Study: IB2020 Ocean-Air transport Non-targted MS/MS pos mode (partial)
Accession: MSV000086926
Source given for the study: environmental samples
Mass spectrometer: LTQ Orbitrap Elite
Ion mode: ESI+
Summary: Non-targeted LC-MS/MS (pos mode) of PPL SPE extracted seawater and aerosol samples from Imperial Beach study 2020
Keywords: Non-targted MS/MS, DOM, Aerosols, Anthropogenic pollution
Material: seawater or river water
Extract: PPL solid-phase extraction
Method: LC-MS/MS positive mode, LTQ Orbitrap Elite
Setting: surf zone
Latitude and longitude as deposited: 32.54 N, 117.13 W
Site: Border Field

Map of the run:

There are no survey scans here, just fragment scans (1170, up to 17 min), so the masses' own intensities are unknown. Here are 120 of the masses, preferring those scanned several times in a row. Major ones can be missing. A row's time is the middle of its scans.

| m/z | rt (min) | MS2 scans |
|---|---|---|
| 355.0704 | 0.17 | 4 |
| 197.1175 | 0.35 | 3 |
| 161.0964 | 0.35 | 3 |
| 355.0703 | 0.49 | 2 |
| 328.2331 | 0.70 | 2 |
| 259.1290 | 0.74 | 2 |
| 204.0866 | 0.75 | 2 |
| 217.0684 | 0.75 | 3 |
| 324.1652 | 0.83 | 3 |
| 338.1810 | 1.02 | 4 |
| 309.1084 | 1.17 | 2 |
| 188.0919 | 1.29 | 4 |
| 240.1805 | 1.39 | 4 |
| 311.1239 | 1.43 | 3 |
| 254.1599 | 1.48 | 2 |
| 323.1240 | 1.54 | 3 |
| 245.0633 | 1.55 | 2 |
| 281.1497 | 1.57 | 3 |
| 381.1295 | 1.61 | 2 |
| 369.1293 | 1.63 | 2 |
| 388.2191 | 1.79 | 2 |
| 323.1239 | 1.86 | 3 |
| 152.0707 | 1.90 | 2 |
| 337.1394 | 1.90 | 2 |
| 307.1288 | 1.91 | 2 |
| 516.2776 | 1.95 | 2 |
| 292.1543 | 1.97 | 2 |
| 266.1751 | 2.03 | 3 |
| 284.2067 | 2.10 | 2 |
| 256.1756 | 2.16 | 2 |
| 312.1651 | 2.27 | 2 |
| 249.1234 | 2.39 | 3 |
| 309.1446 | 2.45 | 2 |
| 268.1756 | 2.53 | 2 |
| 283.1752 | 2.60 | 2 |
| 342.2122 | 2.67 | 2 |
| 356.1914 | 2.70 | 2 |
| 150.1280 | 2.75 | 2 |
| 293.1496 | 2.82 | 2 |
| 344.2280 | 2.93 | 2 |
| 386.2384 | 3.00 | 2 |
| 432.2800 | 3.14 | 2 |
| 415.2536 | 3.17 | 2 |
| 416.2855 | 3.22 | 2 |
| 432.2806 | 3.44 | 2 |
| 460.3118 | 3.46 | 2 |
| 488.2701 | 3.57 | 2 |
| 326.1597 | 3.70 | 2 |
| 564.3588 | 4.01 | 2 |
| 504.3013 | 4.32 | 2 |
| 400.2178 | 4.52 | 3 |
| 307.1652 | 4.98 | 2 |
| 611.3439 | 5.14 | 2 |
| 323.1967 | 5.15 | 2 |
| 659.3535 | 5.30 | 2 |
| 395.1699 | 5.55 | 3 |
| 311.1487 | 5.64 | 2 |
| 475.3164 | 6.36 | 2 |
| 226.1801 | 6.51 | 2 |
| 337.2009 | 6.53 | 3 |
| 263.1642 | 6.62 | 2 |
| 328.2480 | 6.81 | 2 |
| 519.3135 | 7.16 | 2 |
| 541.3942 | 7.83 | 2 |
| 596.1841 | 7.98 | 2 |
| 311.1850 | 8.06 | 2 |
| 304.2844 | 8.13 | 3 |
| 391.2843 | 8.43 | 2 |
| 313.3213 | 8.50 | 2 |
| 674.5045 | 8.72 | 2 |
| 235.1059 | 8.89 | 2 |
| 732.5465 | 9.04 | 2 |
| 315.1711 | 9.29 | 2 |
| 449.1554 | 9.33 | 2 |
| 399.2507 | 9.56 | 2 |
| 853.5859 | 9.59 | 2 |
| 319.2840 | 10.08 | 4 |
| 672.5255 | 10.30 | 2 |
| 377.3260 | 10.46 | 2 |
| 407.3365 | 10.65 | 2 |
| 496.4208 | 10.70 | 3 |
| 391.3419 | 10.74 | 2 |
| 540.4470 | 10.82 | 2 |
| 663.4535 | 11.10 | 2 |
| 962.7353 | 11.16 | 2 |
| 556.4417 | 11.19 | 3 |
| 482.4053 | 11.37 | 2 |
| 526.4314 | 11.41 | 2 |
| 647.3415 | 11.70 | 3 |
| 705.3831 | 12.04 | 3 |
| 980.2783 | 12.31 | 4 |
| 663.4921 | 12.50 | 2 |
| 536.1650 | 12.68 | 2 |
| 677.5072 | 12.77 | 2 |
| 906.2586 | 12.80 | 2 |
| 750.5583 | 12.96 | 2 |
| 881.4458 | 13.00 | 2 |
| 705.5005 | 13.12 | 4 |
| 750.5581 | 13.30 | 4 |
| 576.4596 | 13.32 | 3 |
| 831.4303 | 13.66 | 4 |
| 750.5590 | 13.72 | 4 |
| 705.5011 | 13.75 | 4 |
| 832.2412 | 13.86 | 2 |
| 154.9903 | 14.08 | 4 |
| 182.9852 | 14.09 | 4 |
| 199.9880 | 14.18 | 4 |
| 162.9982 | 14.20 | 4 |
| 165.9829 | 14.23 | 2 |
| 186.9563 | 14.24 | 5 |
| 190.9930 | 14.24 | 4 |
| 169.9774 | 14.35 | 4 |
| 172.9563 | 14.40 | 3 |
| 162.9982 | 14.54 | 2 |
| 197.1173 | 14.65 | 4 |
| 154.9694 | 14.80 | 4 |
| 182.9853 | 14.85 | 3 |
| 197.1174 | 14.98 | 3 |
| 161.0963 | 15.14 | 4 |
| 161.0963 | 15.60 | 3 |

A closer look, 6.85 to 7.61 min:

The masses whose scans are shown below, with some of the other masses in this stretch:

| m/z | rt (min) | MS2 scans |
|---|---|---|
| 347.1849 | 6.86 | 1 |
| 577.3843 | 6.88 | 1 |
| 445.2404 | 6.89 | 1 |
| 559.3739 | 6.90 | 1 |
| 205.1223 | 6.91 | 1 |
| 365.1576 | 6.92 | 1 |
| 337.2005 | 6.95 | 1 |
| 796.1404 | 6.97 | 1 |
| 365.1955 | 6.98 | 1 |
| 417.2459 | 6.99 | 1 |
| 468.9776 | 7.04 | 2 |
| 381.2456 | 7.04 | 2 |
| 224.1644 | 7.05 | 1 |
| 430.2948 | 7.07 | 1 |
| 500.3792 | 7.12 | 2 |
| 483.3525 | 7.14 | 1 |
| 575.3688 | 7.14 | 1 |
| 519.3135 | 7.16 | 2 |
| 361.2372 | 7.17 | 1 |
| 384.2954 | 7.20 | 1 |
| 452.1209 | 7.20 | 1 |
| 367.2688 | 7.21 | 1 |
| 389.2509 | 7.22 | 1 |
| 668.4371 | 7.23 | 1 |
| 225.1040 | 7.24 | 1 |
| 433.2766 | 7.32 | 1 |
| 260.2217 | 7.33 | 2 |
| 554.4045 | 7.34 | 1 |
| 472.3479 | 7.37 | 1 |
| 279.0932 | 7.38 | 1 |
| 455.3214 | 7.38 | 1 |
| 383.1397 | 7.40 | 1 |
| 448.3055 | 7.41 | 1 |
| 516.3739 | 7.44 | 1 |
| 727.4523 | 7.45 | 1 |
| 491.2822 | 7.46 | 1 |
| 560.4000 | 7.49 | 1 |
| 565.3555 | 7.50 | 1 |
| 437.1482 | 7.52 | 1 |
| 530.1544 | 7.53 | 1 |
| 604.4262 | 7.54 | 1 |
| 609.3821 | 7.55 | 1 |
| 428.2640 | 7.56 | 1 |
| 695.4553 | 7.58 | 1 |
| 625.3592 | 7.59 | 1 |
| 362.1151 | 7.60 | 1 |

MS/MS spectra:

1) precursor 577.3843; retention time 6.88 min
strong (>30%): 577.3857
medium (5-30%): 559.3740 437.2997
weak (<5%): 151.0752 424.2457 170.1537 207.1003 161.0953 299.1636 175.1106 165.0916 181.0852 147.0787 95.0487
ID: Best ion formula, uncertain: C32H53N2O7+. This scan alone may not settle the call.
Peaks:
m/z 95.0487 C6H7O+
m/z 151.0752 C9H11O2+
m/z 161.0953 C11H13O+
m/z 170.1537 C10H20NO+
m/z 175.1106 C12H15O+
m/z 181.0852 C10H13O3+
m/z 207.1003 C12H15O3+
m/z 299.1636 C19H23O3+
m/z 424.2457 C23H36O7+•
m/z 437.2997 C24H41N2O5+
m/z 559.3740 C32H51N2O6+
m/z 577.3857 C32H53N2O7+ (precursor)

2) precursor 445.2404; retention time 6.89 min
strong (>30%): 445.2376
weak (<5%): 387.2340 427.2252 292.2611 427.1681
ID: Ion formula C20H38NaO9+; adduct and structure open. This ion alone may not settle the call.

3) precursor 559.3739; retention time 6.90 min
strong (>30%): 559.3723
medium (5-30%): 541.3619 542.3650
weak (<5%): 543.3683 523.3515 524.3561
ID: Best ion formula, uncertain: C32H51N2O6+.
Peaks:
m/z 523.3515 C32H47N2O4+
m/z 541.3619 C32H49N2O5+
m/z 559.3723 C32H51N2O6+ (precursor)
Structure candidates for C32H50N2O6 [M+H]+, most likely first:
CC1CC(C)CC(C)C(O)C(C#N)=CC=CCC(C2CCCC2C(=O)N2CCOCC2)OC(=O)CC(O)C(C)C1 (0.12)
CC1(C)CC(C(CC(=O)O)NC(=O)CON=C2C=C3CCC4C(CCC5(C)C4CCC5(C)O)C3(C)CC2)CCO1 (0.04)
other (0.84)

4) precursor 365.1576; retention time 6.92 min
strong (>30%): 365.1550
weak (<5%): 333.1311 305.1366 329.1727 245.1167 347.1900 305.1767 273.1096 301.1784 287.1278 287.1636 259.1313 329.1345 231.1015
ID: Probably not a sample metabolite as such: calcium adduct ion, CaC17H29N2O2S+.

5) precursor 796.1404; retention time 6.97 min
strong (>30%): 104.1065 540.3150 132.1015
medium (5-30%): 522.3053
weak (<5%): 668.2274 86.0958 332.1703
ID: Small ions: 132.1015 C6H14NO2+, 104.1065 C5H14NO+.

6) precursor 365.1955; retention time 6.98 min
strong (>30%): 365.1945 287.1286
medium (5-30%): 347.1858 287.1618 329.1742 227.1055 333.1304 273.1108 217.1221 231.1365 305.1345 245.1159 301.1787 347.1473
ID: Ion formula C20H29O6+; adduct and structure open.
Peaks:
m/z 217.1221 C14H17O2+
m/z 231.1365 C15H19O2+
m/z 245.1159 C15H17O3+
m/z 301.1787 C19H25O3+
m/z 329.1742 C20H25O4+
m/z 365.1945 C20H29O6+ (precursor)

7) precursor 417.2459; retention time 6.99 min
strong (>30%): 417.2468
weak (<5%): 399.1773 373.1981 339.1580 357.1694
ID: Ion formula C19H38NaO8+; adduct and structure open. This scan alone may not settle the call.

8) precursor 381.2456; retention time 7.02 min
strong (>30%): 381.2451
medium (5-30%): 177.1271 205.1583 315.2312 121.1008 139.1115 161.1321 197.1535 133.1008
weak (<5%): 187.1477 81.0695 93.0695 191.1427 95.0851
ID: Candidate ion formulas, none certain: C22H37O3S+, score 0.75. Assuming C22H37O3S+: fragment formulas: 315.2312 C21H31O2+, 205.1583 C14H21O+, 197.1535 C12H21O2+, 191.1427 C13H19O+, 187.1477 C14H19+, 177.1271 C12H17O+, 161.1321 C12H17+, 139.1115 C9H15O+, 133.1008 C10H13+, 121.1008 C9H13+, 95.0851 C7H11+, 93.0695 C7H9+, 81.0695 C6H9+.

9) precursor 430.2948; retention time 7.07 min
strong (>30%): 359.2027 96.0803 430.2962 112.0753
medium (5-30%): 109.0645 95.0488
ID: Best ion formula, uncertain: C26H40NO4+. This scan alone may not settle the call.

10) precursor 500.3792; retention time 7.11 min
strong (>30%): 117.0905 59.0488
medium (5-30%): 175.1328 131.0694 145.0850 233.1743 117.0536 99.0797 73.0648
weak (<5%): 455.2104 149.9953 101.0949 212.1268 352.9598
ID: [M+NH4]+ of C24H50O9, probably PPG (8), CC(O)COC(C)COC(C)COC(C)COC(C)COC(C)COC(C)COC(C)CO. Likely class: Organooxygen compounds.
Peaks:
m/z 59.0488 C3H7O+
m/z 73.0648 C4H9O+
m/z 99.0797 C6H11O+
m/z 101.0949 C6H13O+
m/z 117.0536 C5H9O3+
m/z 117.0905 C6H13O2+
m/z 131.0694 C6H11O3+
m/z 145.0850 C7H13O3+
m/z 175.1328 C9H19O3+
m/z 212.1268 C11H18NO3+
m/z 233.1743 C12H25O4+
Structure candidates for C24H50O9 [M+NH4]+, most likely first:
PPG (8), CC(O)COC(C)COC(C)COC(C)COC(C)COC(C)COC(C)COC(C)CO (0.85)
other (0.15)

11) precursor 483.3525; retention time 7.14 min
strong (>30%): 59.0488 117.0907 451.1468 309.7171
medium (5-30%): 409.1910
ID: Tentatively PPG (8), CC(O)COC(C)COC(C)COC(C)COC(C)COC(C)COC(C)COC(C)CO (C24H50O9, [M+H]+). Likely class: Organooxygen compounds.
Peaks:
m/z 59.0488 C3H7O+
m/z 117.0907 C6H13O2+
Structure candidates for C24H50O9 [M+H]+, most likely first:
PPG (8), CC(O)COC(C)COC(C)COC(C)COC(C)COC(C)COC(C)COC(C)CO (0.60)
other (0.40)

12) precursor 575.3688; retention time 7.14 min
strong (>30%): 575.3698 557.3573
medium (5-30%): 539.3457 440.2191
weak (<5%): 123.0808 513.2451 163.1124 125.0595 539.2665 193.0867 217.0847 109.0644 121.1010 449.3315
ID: Best ion formula, uncertain: C32H51N2O7+. This scan alone may not settle the call.
Peaks:
m/z 109.0644 C7H9O+
m/z 121.1010 C9H13+
m/z 123.0808 C8H11O+
m/z 125.0595 C7H9O2+
m/z 217.0847 C13H13O3+
m/z 539.3457 C32H47N2O5+
m/z 557.3573 C32H49N2O6+
m/z 575.3698 C32H51N2O7+ (precursor)

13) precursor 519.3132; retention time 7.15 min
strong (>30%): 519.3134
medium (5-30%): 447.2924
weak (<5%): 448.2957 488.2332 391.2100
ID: Tentatively CCCCCCCOCCOCCOCCOCCOCCOCCOCCOCCC(=O)O (C24H48O10, [M+Na]+).
Structure candidates for C24H48O10 [M+Na]+, most likely first:
CCCCCCCOCCOCCOCCOCCOCCOCCOCCOCCC(=O)O (0.62)
other (0.38)

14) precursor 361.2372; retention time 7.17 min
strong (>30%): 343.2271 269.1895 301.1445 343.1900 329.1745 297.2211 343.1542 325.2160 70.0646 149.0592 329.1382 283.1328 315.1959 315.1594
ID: Mass differences fit 2 H2O to 325.2160, CH2O2 + H2O to 297.2211. Small ions: 70.0646 C4H8N+.

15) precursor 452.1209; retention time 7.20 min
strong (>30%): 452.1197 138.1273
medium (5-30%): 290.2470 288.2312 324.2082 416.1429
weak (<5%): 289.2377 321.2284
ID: Mass differences fit HCl to 416.1429. Small ions: 138.1273 C9H16N+.

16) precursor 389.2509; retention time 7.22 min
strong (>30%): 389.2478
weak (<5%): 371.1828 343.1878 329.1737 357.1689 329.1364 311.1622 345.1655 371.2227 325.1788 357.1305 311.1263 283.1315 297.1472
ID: Ion formula C18H38NaO7+; adduct and structure open. This ion alone may not settle the call.

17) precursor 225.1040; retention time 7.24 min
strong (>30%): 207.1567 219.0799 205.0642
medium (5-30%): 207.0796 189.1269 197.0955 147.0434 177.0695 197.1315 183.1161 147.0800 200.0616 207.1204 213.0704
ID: Mass differences fit HCl to 189.1269.

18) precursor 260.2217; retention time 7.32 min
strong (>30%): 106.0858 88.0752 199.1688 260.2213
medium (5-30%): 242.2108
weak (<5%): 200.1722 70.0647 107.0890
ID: [M+H]+ of C14H29NO3, probably N,N-bis(2-hydroxyethyl)decanamide, CCCCCCCCCC(=O)N(CCO)CCO. Likely class: Fatty Acyls.
Peaks:
m/z 70.0647 C4H8N+
m/z 88.0752 C4H10NO+
m/z 106.0858 C4H12NO2+
m/z 199.1688 C12H23O2+
m/z 242.2108 C14H28NO2+
m/z 260.2213 C14H30NO3+ (precursor)
Structure candidates for C14H29NO3 [M+H]+, most likely first:
N,N-bis(2-hydroxyethyl)decanamide, CCCCCCCCCC(=O)N(CCO)CCO (0.77)
other (0.23)

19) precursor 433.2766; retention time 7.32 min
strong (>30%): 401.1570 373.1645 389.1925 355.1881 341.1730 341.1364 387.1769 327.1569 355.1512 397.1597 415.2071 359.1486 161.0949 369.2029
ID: Best ion formula, uncertain: C20H42NaO8+. This ion alone may not settle the call.

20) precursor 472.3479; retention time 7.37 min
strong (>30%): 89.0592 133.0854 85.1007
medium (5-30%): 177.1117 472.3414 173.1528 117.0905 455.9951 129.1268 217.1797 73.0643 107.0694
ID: Tentatively CCCCCCOCCOCCOCCOCCOCCOCCOCCOCCO (C22H46O9, [M+NH4]+).
Peaks:
m/z 73.0643 C4H9O+
m/z 85.1007 C6H13+
m/z 89.0592 C4H9O2+
m/z 107.0694 C4H11O3+
m/z 117.0905 C6H13O2+
m/z 129.1268 C8H17O+
m/z 133.0854 C6H13O3+
m/z 173.1528 C10H21O2+
m/z 177.1117 C8H17O4+
m/z 217.1797 C12H25O3+
m/z 472.3414 C22H50NO9+ (precursor)
Structure candidates for C22H46O9 [M+NH4]+, most likely first:
CCCCCCOCCOCCOCCOCCOCCOCCOCCOCCO (0.59)
CCC(C)CCOCCOCCOCCOCCOCCOCCOCCOCCO (0.08)
other (0.33)

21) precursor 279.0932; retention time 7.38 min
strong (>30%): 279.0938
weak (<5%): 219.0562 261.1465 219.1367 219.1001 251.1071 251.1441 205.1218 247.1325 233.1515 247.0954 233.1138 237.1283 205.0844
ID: Best ion formula, uncertain: C18H16OP+. The call may need more than this one scan.

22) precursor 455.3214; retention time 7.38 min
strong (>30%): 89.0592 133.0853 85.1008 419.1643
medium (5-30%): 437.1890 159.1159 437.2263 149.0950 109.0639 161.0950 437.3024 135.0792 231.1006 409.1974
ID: Best ion formula, uncertain: C22H47O9+.
Peaks:
m/z 85.1008 C6H13+
m/z 89.0592 C4H9O2+
m/z 109.0639 C7H9O+
m/z 133.0853 C6H13O3+
m/z 135.0792 C9H11O+
m/z 149.0950 C10H13O+
m/z 159.1159 C12H15+
m/z 161.0950 C11H13O+

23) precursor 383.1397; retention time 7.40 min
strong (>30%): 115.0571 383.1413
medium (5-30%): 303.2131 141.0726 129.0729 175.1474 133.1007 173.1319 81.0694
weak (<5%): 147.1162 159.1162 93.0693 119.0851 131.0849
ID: Small ions: 173.1319 C13H17+, 133.1007 C10H13+, 81.0694 C6H9+.

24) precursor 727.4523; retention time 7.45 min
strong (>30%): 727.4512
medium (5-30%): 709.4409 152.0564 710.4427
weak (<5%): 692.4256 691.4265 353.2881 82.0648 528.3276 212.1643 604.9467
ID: Best ion formula, uncertain: C41H63N2O9+. This scan alone may not settle the call.

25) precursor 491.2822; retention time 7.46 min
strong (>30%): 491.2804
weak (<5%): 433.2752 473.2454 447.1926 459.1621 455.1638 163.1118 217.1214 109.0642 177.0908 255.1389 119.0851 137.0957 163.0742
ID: Small ions: 137.0957 C9H13O+, 119.0851 C9H11+, 109.0642 C7H9O+.

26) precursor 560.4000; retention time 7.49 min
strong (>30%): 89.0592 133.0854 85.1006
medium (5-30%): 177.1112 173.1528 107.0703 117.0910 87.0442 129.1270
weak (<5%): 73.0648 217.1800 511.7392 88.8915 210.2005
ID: Tentatively CCCCCCOCCOCCOCCOCCOCCOCCOCCOCCOCCOCCO (C26H54O11, [M+NH4]+). Likely class: Organooxygen compounds.
Peaks:
m/z 73.0648 C4H9O+
m/z 85.1006 C6H13+
m/z 87.0442 C4H7O2+
m/z 89.0592 C4H9O2+
m/z 107.0703 C4H11O3+
m/z 117.0910 C6H13O2+
m/z 129.1270 C8H17O+
m/z 133.0854 C6H13O3+
m/z 173.1528 C10H21O2+
m/z 177.1112 C8H17O4+
m/z 217.1800 C12H25O3+
Structure candidates for C26H54O11 [M+NH4]+, most likely first:
CCCCCCOCCOCCOCCOCCOCCOCCOCCOCCOCCOCCO (0.52)
CCC(C)CCOCCOCCOCCOCCOCCOCCOCCOCCOCCOCCO (in silico) (0.03)
other (0.45)

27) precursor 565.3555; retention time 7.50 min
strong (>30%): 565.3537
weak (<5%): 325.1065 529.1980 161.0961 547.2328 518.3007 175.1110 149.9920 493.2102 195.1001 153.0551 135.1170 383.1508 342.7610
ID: Elutes with scan 26, and the two masses fit one molecule, C26H54O11, as [M+NH4]+ there and [M+Na]+ here. The ion is then C26H54NaO11+.

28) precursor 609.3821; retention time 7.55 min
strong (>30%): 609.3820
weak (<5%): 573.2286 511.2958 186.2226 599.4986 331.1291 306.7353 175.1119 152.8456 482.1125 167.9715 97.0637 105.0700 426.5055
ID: Ion formula C28H58NaO12+; adduct and structure open. This ion alone may not settle the call.

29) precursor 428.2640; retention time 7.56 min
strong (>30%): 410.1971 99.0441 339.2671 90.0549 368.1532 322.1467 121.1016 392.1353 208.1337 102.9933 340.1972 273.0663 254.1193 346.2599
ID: Best ion formula, uncertain: C22H38NO7+. This scan alone may not settle the call.

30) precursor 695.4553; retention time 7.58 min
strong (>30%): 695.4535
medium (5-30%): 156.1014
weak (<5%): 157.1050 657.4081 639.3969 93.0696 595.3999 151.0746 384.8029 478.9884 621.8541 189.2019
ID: Best ion formula, uncertain: C33H68NaO13+. This ion alone may not settle the call.

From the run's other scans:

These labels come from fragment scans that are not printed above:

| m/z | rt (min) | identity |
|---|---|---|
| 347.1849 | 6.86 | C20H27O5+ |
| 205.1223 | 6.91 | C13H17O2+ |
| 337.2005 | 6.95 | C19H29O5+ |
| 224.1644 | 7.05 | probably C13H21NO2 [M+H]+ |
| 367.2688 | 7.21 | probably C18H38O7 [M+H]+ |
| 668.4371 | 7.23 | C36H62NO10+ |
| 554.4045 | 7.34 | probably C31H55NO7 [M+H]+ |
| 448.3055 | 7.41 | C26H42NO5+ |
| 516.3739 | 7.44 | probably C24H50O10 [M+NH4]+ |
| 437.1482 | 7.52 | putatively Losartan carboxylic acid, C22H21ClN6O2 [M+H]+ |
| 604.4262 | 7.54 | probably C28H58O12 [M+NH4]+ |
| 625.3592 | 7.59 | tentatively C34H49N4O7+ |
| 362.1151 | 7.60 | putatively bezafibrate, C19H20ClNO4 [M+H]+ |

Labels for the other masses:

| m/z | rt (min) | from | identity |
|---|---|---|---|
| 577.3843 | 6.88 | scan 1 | tentatively C32H53N2O7+ |
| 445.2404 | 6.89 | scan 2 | probably C20H38NaO9+ |
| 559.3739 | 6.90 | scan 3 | tentatively C32H51N2O6+ |
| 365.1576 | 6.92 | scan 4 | probably a calcium adduct ion |
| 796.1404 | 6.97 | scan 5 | unknown |
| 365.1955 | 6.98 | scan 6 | C20H29O6+ |
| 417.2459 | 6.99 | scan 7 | probably C19H38NaO8+ |
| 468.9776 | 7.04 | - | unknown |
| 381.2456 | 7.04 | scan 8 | unknown |
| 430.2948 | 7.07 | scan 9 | tentatively C26H40NO4+ |
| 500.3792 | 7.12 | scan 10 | likely PPG (8), C24H50O9 [M+NH4]+, usually a lab contaminant |
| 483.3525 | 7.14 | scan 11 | tentatively PPG (8), C24H50O9 [M+H]+, usually a lab contaminant |
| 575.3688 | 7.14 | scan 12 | tentatively C32H51N2O7+ |
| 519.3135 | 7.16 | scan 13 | tentatively CCCCCCCOCCOCCOCCOCCOCCOCCOCCOCCC(=O)O, C24H48O10 [M+Na]+, usually a lab contaminant |
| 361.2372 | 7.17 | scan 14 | unknown |
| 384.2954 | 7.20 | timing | probably [M+NH4]+ of the molecule that gives 367.2688 (C18H38O7) |
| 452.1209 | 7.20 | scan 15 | unknown |
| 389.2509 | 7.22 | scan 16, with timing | probably [M+Na]+ of the molecule that gives 367.2688 (C18H38O7) |
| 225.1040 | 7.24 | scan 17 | unknown |
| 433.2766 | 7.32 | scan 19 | tentatively C20H42NaO8+ |
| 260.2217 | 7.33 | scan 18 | likely N,N-bis(2-hydroxyethyl)decanamide, C14H29NO3 [M+H]+, usually a lab contaminant |
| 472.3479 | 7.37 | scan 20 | tentatively CCCCCCOCCOCCOCCOCCOCCOCCOCCOCCO, C22H46O9 [M+NH4]+, usually a lab contaminant |
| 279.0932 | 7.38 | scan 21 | tentatively C18H16OP+ |
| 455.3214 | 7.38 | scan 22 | tentatively C22H47O9+ |
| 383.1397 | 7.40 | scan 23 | unknown |
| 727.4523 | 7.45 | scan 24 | tentatively C41H63N2O9+ |
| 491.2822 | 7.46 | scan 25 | unknown |
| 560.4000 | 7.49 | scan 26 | tentatively CCCCCCOCCOCCOCCOCCOCCOCCOCCOCCOCCOCCO, C26H54O11 [M+NH4]+, usually a lab contaminant |
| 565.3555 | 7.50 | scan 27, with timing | probably [M+Na]+ of the molecule that gives 560.4000 (tentatively CCCCCCOCCOCCOCCOCCOCCOCCOCCOCCOCCOCCO), usually a lab contaminant |
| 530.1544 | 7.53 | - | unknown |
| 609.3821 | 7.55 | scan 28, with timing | probably [M+Na]+ of the molecule that gives 604.4262 (C28H58O12) |
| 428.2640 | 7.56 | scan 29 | tentatively C22H38NO7+ |
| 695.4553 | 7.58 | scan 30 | tentatively C33H68NaO13+ |

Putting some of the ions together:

- At 7.21 min, 3 masses probably come from one molecule, C18H38O7: 367.2688 [M+H]+, 389.2509 [M+Na]+ and 384.2954 [M+NH4]+.
- At 7.49 min, 2 masses probably come from one molecule, tentatively CCCCCCOCCOCCOCCOCCOCCOCCOCCOCCOCCOCCO (C26H54O11), usually a lab contaminant: 560.4000 [M+NH4]+ and 565.3555 [M+Na]+.
- At 7.54 min, 2 masses probably come from one molecule, C28H58O12: 604.4262 [M+NH4]+ and 609.3821 [M+Na]+.